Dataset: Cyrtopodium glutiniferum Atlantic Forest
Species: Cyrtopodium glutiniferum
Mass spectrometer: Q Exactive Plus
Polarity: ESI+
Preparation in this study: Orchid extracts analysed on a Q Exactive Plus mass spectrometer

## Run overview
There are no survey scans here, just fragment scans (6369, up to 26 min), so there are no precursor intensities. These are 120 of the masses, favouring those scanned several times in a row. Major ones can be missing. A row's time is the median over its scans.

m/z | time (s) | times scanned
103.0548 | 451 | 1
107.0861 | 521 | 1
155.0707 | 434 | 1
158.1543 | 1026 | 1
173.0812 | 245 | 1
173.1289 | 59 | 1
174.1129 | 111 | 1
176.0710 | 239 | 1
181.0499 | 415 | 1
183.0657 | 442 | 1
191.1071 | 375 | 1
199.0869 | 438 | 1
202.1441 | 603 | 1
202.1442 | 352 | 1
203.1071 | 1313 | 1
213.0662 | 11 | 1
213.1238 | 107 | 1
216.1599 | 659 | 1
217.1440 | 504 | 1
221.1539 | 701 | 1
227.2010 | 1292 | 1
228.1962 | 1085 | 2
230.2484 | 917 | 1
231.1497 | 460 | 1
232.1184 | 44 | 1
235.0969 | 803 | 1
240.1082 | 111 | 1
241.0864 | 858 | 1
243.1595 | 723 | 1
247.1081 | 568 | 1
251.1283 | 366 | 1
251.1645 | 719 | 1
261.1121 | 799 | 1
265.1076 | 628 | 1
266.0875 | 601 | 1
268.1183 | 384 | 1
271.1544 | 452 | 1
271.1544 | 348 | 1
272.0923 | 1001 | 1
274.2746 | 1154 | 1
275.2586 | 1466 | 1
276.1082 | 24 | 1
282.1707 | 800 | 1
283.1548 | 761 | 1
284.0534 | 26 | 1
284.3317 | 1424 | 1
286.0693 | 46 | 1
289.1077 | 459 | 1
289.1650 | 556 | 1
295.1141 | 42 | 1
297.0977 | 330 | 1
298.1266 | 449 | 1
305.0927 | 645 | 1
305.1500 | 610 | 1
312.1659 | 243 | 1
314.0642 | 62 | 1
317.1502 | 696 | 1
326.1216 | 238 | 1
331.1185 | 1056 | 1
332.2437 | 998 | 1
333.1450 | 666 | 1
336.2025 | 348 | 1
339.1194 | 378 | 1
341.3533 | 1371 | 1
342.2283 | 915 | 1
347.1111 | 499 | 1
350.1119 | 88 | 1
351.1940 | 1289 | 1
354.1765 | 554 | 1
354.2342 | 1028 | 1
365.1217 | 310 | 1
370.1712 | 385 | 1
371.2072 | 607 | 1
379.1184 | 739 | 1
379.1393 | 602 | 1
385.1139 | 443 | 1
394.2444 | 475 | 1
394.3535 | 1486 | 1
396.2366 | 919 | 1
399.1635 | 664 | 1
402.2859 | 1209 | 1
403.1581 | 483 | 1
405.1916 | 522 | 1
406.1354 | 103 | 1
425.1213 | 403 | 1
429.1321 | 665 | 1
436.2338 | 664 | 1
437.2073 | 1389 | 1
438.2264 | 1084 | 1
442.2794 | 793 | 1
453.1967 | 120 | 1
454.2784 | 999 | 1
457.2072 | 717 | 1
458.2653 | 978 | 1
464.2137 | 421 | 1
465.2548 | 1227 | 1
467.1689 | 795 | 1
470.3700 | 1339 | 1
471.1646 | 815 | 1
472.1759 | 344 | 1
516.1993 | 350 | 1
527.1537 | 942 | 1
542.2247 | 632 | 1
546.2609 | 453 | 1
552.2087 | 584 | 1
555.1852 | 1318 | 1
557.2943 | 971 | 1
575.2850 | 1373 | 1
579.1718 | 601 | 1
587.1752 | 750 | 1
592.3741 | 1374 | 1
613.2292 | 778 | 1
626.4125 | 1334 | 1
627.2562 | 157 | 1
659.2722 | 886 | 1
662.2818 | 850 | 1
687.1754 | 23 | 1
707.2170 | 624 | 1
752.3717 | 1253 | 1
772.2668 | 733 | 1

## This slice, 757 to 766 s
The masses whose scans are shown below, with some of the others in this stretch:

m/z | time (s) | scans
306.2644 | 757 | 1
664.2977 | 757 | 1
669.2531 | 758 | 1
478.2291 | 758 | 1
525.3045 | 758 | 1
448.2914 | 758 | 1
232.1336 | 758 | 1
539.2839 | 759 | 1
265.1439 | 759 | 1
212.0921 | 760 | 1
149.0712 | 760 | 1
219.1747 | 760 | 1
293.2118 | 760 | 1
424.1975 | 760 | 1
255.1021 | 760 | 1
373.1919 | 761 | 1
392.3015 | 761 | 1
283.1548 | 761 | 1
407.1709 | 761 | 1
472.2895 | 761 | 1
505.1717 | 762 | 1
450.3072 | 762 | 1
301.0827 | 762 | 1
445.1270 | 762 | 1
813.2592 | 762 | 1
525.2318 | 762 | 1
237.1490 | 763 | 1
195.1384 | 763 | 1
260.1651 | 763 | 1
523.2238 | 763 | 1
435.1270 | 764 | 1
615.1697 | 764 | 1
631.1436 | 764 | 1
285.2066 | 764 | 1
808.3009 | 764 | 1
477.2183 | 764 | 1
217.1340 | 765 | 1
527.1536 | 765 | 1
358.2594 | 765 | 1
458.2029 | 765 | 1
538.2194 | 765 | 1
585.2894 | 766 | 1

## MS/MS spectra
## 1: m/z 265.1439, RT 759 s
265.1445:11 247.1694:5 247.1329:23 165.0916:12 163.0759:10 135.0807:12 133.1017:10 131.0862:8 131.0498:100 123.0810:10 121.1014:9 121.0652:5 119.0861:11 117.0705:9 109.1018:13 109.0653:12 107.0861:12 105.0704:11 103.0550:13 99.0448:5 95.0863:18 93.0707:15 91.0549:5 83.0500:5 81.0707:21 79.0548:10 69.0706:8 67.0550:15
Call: Composition C15H21O4+; not identified further. Confidence 1.00.
Peak formulas, by exact mass: 67.0550: C5H7+; 69.0706: C5H9+; 79.0548: C6H7+; 81.0707: C6H9+; 83.0500: C5H7O+; 91.0549: C7H7+; 93.0707: C7H9+; 95.0863: C7H11+; 99.0448: C5H7O2+; 103.0550: C8H7+; 105.0704: C8H9+; 107.0861: C8H11+; 109.0653: C7H9O+; 109.1018: C8H13+; 117.0705: C9H9+; 119.0861: C9H11+; 121.0652: C8H9O+; 121.1014: C9H13+; 123.0810: C8H11O+; 131.0498: C9H7O+; 131.0862: C10H11+; 133.1017: C10H13+; 135.0807: C9H11O+; 163.0759: C10H11O2+; 165.0916: C10H13O2+; 265.1445: precursor

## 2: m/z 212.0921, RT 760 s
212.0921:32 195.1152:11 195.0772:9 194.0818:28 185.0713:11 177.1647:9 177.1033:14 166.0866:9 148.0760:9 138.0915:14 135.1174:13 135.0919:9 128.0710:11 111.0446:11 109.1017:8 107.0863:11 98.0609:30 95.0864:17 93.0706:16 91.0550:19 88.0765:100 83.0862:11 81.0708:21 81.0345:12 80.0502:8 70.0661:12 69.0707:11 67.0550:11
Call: Composition C10H14NO4+; not identified further. Confidence 0.99.
Peak formulas, by exact mass: 67.0550: C5H7+; 69.0707: C5H9+; 70.0661: C4H8N+; 80.0502: C5H6N+; 81.0345: C5H5O+; 81.0708: C6H9+; 83.0862: C6H11+; 88.0765: C4H10NO+; 91.0550: C7H7+; 93.0706: C7H9+; 95.0864: C7H11+; 98.0609: C5H8NO+; 107.0863: C8H11+; 109.1017: C8H13+; 111.0446: C6H7O2+; 128.0710: C6H10NO2+; 138.0915: C8H12NO+; 148.0760: C9H10NO+; 166.0866: C9H12NO2+; 194.0818: C10H12NO3+; 212.0921: precursor

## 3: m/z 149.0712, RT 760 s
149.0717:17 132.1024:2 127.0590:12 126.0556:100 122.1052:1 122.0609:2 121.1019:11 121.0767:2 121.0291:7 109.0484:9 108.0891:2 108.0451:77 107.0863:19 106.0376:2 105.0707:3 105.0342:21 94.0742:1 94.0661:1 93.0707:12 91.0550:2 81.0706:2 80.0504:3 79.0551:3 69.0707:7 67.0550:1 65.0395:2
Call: Ion formula probably C8H9N2O+.

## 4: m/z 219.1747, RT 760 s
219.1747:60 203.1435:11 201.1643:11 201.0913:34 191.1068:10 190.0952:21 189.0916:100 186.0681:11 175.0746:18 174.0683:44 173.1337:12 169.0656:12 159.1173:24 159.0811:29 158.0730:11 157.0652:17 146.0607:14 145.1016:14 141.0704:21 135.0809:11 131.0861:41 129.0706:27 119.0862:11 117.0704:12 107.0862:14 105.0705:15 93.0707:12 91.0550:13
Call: Composition C15H23O+; not identified further. May be an in-source fragment.

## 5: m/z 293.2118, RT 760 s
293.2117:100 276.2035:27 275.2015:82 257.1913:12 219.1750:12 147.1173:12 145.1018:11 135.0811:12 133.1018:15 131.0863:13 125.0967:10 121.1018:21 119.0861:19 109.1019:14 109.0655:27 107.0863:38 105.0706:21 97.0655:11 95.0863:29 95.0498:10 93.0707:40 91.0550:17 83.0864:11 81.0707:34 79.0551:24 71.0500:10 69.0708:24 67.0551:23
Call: Composition C18H29O3+; not identified further. Confidence 1.00.
Peak formulas, by exact mass: 67.0551: C5H7+; 69.0708: C5H9+; 71.0500: C4H7O+; 79.0551: C6H7+; 81.0707: C6H9+; 83.0864: C6H11+; 91.0550: C7H7+; 93.0707: C7H9+; 95.0498: C6H7O+; 95.0863: C7H11+; 97.0655: C6H9O+; 105.0706: C8H9+; 107.0863: C8H11+; 109.0655: C7H9O+; 109.1019: C8H13+; 119.0861: C9H11+; 121.1018: C9H13+; 125.0967: C8H13O+; 131.0863: C10H11+; 133.1018: C10H13+; 135.0811: C9H11O+; 145.1018: C11H13+; 147.1173: C11H15+; 219.1750: C15H23O+; 257.1913: C18H25O+; 275.2015: C18H27O2+; 293.2117: precursor

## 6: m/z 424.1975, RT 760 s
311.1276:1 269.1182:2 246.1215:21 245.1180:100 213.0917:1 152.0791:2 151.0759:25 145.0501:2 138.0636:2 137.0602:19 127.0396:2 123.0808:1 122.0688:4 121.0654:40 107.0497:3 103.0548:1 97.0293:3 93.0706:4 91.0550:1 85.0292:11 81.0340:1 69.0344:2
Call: C21H30NO8+; most likely C21H26O8 as [M+NH4]+. No structure assigned. Confidence 0.99. Likely class: Stilbenes.
Peak formulas, by exact mass: 85.0292: C4H5O2+; 121.0654: C8H9O+; 137.0602: C8H9O2+; 151.0759: C9H11O2+; 245.1180: C15H17O3+

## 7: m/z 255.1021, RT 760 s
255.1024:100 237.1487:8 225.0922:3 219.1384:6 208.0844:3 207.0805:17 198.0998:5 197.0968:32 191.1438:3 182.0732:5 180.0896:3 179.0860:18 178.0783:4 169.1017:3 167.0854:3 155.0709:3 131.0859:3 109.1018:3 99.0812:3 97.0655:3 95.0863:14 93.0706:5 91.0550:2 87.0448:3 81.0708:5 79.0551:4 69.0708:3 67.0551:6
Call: Composition C16H15O3+; not identified further. Confidence 0.99.
Peak formulas, by exact mass: 67.0551: C5H7+; 69.0708: C5H9+; 79.0551: C6H7+; 81.0708: C6H9+; 87.0448: C4H7O2+; 91.0550: C7H7+; 93.0706: C7H9+; 97.0655: C6H9O+; 131.0859: C10H11+; 155.0709: C8H11O3+; 169.1017: C13H13+; 178.0783: C14H10+•; 179.0860: C14H11+; 182.0732: C13H10O+•; 197.0968: C14H13O+; 225.0922: C15H13O2+; 255.1024: precursor

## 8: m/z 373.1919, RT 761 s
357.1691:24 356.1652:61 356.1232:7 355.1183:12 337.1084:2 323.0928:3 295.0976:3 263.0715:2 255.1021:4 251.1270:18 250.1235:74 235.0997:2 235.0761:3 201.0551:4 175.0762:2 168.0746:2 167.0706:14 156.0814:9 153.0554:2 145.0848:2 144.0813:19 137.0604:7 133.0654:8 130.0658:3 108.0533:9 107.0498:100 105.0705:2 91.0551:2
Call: By mass alone: 156.0814 C11H10N+, 144.0813 C10H10N+, 137.0604 C8H9O2+, 107.0498 C7H7O+. Candidate ion formulas, none certain: C16H29N4O4S+, score 0.15. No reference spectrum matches.

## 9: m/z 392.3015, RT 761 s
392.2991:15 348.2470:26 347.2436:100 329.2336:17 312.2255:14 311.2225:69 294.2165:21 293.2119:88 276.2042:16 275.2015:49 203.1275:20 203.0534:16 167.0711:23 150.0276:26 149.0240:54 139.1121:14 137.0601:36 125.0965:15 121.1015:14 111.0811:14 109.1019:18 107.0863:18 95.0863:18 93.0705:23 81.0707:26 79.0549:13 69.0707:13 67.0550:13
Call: Ion formula probably C20H42NO6+. Confidence 0.59.
Peak formulas, by exact mass: 67.0550: C5H7+; 69.0707: C5H9+; 79.0549: C6H7+; 81.0707: C6H9+; 93.0705: C7H9+; 95.0863: C7H11+; 107.0863: C8H11+; 109.1019: C8H13+; 111.0811: C7H11O+; 121.1015: C9H13+; 125.0965: C8H13O+; 137.0601: C8H9O2+; 139.1121: C9H15O+; 167.0711: C9H11O3+; 275.2015: C18H27O2+; 293.2119: C18H29O3+; 311.2225: C18H31O4+; 329.2336: C18H33O5+; 392.2991: precursor

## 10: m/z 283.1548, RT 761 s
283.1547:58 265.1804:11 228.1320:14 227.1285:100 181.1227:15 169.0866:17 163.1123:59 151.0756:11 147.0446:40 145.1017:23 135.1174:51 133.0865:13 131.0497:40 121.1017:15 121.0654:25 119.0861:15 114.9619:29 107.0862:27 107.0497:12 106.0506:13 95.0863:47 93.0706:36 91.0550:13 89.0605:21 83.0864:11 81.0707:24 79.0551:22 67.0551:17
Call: C15H23O5+; most likely C15H22O5 as [M+H]+. No structure assigned. Confidence 0.78.
Peak formulas, by exact mass: 67.0551: C5H7+; 79.0551: C6H7+; 81.0707: C6H9+; 83.0864: C6H11+; 89.0605: C4H9O2+; 91.0550: C7H7+; 93.0706: C7H9+; 95.0863: C7H11+; 107.0497: C7H7O+; 107.0862: C8H11+; 119.0861: C9H11+; 121.0654: C8H9O+; 121.1017: C9H13+; 131.0497: C9H7O+; 133.0865: C6H13O3+; 135.1174: C10H15+; 145.1017: C11H13+; 147.0446: C9H7O2+; 151.0756: C9H11O2+; 163.1123: C11H15O+; 169.0866: C9H13O3+; 181.1227: C11H17O2+; 227.1285: C12H19O4+; 283.1547: precursor

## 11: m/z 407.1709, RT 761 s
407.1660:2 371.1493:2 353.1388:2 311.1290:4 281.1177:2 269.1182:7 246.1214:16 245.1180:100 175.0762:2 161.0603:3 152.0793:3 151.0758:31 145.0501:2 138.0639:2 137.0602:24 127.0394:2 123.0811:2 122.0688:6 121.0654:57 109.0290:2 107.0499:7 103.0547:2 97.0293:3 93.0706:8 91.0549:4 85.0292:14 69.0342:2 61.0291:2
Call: Appears at about the same time as scan 6, and the two masses fit one molecule, C21H26O8, as [M+NH4]+ there and [M+H]+ here. The ion is then C21H27O8+.
Peak formulas, by exact mass: 85.0292: C4H5O2+; 93.0706: C7H9+; 107.0499: C7H7O+; 121.0654: C8H9O+; 137.0602: C8H9O2+; 151.0758: C9H11O2+; 245.1180: C15H17O3+; 269.1182: C17H17O3+

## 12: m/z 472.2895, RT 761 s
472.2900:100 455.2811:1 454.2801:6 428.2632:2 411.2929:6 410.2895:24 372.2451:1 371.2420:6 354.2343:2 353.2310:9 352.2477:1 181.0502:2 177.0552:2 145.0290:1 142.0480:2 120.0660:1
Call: C22H43NNaO8+; most likely C22H43NO8 as [M+Na]+. No structure assigned. Confidence 0.84.
Peak formulas, by exact mass: 142.0480: C4H9NNaO3+; 177.0552: C10H9O3+; 181.0502: C9H9O4+; 353.2310: C18H34NaO5+; 371.2420: C18H36NaO6+; 410.2895: C21H41NNaO5+; 428.2632: C20H39NNaO7+; 454.2801: C22H41NNaO7+; 472.2900: precursor

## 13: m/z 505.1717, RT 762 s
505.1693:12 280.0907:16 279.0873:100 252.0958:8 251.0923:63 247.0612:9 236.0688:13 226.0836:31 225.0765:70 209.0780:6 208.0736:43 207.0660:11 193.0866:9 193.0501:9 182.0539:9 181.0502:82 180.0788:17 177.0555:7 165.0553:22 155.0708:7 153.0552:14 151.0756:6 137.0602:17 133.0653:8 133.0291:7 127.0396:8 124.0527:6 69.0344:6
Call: Ion formula probably C25H29O11+. Confidence 0.82.
Peak formulas, by exact mass: 69.0344: C4H5O+; 127.0396: C6H7O3+; 133.0291: C8H5O2+; 133.0653: C9H9O+; 137.0602: C8H9O2+; 151.0756: C9H11O2+; 153.0552: C8H9O3+; 155.0708: C8H11O3+; 165.0553: C9H9O3+; 177.0555: C10H9O3+; 180.0788: C10H12O3+•; 181.0502: C9H9O4+; 193.0501: C10H9O4+; 193.0866: C11H13O3+; 207.0660: C11H11O4+; 208.0736: C11H12O4+•; 225.0765: C11H13O5+; 236.0688: C12H12O5+•; 247.0612: C13H11O5+; 251.0923: C13H15O5+; 279.0873: C14H15O6+; 505.1693: precursor

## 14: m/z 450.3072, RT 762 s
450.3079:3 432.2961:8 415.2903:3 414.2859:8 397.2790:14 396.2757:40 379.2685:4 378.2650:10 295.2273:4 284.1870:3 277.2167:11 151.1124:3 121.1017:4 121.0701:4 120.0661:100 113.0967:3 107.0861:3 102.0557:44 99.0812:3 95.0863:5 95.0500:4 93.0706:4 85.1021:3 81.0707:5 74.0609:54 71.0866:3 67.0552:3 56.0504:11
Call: Appears at about the same time as scan 12, and together they fit one molecule, C22H43NO8, as [M+Na]+ there and [M+H]+ here. So this ion is probably C22H44NO8+.
Ranked candidates for C22H43NO8 [M+H]+: CCCCCC(O)C(O)CC(O)C(O)CCCCCCCC(=O)NC(C(=O)O)C(C)O (in silico) 0.12; none of these 0.88
Peak formulas, by exact mass: 56.0504: C3H6N+; 74.0609: C3H8NO+; 81.0707: C6H9+; 93.0706: C7H9+; 95.0863: C7H11+; 102.0557: C4H8NO2+; 120.0661: C4H10NO3+; 378.2650: C22H36NO4+; 396.2757: C22H38NO5+; 450.3079: precursor

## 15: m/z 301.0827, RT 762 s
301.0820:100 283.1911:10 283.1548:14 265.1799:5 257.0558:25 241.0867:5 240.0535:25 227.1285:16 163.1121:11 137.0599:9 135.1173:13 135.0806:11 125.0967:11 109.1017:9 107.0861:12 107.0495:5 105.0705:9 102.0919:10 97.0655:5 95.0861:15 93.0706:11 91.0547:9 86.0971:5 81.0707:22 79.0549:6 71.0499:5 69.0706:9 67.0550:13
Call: C15H13N2O5+; most likely C15H12N2O5 as [M+H]+. No structure assigned.

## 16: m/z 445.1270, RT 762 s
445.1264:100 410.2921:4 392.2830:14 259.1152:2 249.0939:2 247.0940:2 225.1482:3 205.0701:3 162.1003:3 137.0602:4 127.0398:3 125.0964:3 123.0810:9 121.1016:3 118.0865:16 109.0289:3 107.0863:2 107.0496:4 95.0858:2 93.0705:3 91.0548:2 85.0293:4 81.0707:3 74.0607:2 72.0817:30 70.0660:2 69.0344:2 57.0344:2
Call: Elutes with scan 6, and together they fit one molecule, C21H26O8, as [M+NH4]+ there and [M+K]+ here. The ion is then C21H26KO8+.

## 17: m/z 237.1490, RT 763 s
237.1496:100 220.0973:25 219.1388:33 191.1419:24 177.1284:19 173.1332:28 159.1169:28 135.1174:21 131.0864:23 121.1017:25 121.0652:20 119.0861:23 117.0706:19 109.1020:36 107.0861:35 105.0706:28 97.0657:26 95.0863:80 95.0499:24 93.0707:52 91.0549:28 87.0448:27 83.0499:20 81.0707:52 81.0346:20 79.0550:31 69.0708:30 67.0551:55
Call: Composition C14H21O3+; not identified further. Confidence 1.00.
Peak formulas, by exact mass: 67.0551: C5H7+; 69.0708: C5H9+; 79.0550: C6H7+; 81.0346: C5H5O+; 81.0707: C6H9+; 83.0499: C5H7O+; 87.0448: C4H7O2+; 91.0549: C7H7+; 93.0707: C7H9+; 95.0499: C6H7O+; 95.0863: C7H11+; 97.0657: C6H9O+; 105.0706: C8H9+; 107.0861: C8H11+; 109.1020: C8H13+; 117.0706: C9H9+; 119.0861: C9H11+; 121.0652: C8H9O+; 121.1017: C9H13+; 131.0864: C10H11+; 135.1174: C10H15+; 159.1169: C12H15+; 173.1332: C13H17+; 177.1284: C12H17O+; 219.1388: C14H19O2+; 237.1496: precursor

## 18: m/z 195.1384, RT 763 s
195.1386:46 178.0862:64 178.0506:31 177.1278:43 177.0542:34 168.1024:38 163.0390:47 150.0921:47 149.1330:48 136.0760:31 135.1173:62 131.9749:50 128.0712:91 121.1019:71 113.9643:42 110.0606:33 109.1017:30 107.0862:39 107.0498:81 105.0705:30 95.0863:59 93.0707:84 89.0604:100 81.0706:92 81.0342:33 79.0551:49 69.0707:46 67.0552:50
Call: Composition C12H19O2+; not identified further. Confidence 1.00.
Peak formulas, by exact mass: 67.0552: C5H7+; 69.0707: C5H9+; 79.0551: C6H7+; 81.0342: C5H5O+; 81.0706: C6H9+; 93.0707: C7H9+; 95.0863: C7H11+; 105.0705: C8H9+; 107.0498: C7H7O+; 107.0862: C8H11+; 109.1017: C8H13+; 121.1019: C9H13+; 135.1173: C10H15+; 149.1330: C11H17+; 177.1278: C12H17O+; 195.1386: precursor

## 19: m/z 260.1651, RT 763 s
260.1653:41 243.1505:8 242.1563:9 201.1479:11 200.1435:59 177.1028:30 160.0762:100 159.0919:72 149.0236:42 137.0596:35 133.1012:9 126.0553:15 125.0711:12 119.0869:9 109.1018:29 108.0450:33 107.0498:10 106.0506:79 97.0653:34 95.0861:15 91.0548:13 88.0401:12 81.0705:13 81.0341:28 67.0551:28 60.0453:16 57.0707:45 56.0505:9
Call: Composition C16H22NO2+; not identified further. Confidence 0.99.
Peak formulas, by exact mass: 56.0505: C3H6N+; 57.0707: C4H9+; 60.0453: C2H6NO+; 67.0551: C5H7+; 81.0341: C5H5O+; 81.0705: C6H9+; 88.0401: C3H6NO2+; 91.0548: C7H7+; 95.0861: C7H11+; 97.0653: C6H9O+; 107.0498: C7H7O+; 108.0450: C6H6NO+; 109.1018: C8H13+; 119.0869: C9H11+; 126.0553: C6H8NO2+; 133.1012: C10H13+; 137.0596: C8H9O2+; 160.0762: C10H10NO+; 200.1435: C14H18N+; 260.1653: precursor

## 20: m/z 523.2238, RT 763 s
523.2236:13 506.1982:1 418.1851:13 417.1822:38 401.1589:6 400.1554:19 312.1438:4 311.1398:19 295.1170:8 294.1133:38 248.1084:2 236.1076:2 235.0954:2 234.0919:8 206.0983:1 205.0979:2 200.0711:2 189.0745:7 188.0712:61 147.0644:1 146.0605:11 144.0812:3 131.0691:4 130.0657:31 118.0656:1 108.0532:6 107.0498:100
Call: C32H31N2O5+; most likely C32H30N2O5 as [M+H]+. No structure assigned. Confidence 0.96.
Peak formulas, by exact mass: 107.0498: C7H7O+; 130.0657: C9H8N+; 146.0605: C9H8NO+; 188.0712: C11H10NO2+; 234.0919: C16H12NO+; 294.1133: C18H16NO3+; 311.1398: C18H19N2O3+; 400.1554: C25H22NO4+; 417.1822: C25H25N2O4+; 523.2236: precursor

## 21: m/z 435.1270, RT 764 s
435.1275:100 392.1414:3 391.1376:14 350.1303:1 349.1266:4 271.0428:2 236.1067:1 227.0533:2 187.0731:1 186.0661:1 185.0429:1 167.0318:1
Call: C19H24NaO10+; most likely C19H24O10 as [M+Na]+. No structure assigned. Confidence 0.96.
Ranked candidates for C19H24O10 [M+Na]+: C=CCc1ccc(OC2OC(COC(=O)CC(=O)O)C(O)C(O)C2O)c(OC)c1 0.45; none of these 0.55
Peak formulas, by exact mass: 167.0318: C6H8NaO4+; 185.0429: C6H10NaO5+; 186.0661: C10H11NaO2+•; 187.0731: C10H12NaO2+; 227.0533: C8H12NaO6+; 391.1376: C18H24NaO8+; 435.1275: precursor

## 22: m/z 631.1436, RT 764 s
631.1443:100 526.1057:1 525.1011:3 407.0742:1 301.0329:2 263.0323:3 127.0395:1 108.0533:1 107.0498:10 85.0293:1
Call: By mass alone: 127.0395 C6H7O3+, 107.0498 C7H7O+, 85.0293 C4H5O2+. No formula scored well. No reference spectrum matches.

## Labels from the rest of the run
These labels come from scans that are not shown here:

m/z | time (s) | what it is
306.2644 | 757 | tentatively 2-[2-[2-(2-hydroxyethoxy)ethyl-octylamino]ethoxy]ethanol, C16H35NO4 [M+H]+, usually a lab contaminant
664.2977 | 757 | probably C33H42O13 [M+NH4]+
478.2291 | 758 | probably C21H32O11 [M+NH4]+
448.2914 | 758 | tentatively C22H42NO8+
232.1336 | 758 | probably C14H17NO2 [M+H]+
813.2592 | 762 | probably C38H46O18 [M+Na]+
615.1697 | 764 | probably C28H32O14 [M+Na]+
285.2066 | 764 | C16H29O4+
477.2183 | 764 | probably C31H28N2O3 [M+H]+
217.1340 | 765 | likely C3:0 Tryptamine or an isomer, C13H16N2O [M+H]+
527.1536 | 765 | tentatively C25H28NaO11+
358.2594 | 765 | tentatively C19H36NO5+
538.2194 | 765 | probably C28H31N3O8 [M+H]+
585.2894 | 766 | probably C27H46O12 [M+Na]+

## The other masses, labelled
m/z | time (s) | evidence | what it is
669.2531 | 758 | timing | probably [M+Na]+ of the molecule that gives 664.2977 (C33H42O13)
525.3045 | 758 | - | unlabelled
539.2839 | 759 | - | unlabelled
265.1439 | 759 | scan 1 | C15H21O4+
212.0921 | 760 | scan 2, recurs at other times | C10H14NO4+ (perhaps background, or a peak's tail)
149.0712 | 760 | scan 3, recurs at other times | tentatively C8H9N2O+ (perhaps background, or a peak's tail)
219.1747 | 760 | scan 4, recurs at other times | probably C15H23O+ (perhaps background, or a peak's tail)
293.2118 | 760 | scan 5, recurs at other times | C18H29O3+ (perhaps background, or a peak's tail)
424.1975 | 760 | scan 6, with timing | probably [M+NH4]+ of the molecule that gives 407.1709 (C21H26O8)
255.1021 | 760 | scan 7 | C16H15O3+
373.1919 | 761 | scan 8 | unlabelled
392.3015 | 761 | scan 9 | tentatively C20H42NO6+
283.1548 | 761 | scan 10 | probably C15H22O5 [M+H]+
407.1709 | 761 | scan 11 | probably C21H26O8 [M+H]+
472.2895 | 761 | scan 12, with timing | probably [M+Na]+ of the molecule that gives 450.3072 (C22H43NO8)
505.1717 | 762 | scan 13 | tentatively C25H29O11+
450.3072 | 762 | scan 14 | probably C22H43NO8 [M+H]+
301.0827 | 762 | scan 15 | probably C15H12N2O5 [M+H]+
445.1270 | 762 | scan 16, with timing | probably [M+K]+ of the molecule that gives 407.1709 (C21H26O8)
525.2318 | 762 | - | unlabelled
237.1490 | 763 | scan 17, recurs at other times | C14H21O3+ (perhaps background, or a peak's tail)
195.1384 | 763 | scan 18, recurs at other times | C12H19O2+ (perhaps background, or a peak's tail)
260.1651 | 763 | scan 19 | C16H22NO2+
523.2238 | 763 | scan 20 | probably C32H30N2O5 [M+H]+
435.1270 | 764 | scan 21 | probably C19H24O10 [M+Na]+
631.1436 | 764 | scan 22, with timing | probably [M+K]+ of the molecule that gives 615.1697 (C28H32O14)
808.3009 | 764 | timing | probably [M+NH4]+ of the molecule that gives 813.2592 (C38H46O18)
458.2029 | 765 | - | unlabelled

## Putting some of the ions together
- At 757 s, 2 masses probably come from one molecule, C33H42O13: 664.2977 [M+NH4]+ and 669.2531 [M+Na]+.
- At 761 s, 3 masses probably come from one molecule, C21H26O8: 407.1709 [M+H]+, 424.1975 [M+NH4]+ and 445.1270 [M+K]+.
- At 762 s, 2 masses probably come from one molecule, C22H43NO8: 450.3072 [M+H]+ and 472.2895 [M+Na]+.
- At 762 s, 2 masses probably come from one molecule, C38H46O18: 813.2592 [M+Na]+ and 808.3009 [M+NH4]+.
- At 764 s, 2 masses probably come from one molecule, C28H32O14: 615.1697 [M+Na]+ and 631.1436 [M+K]+.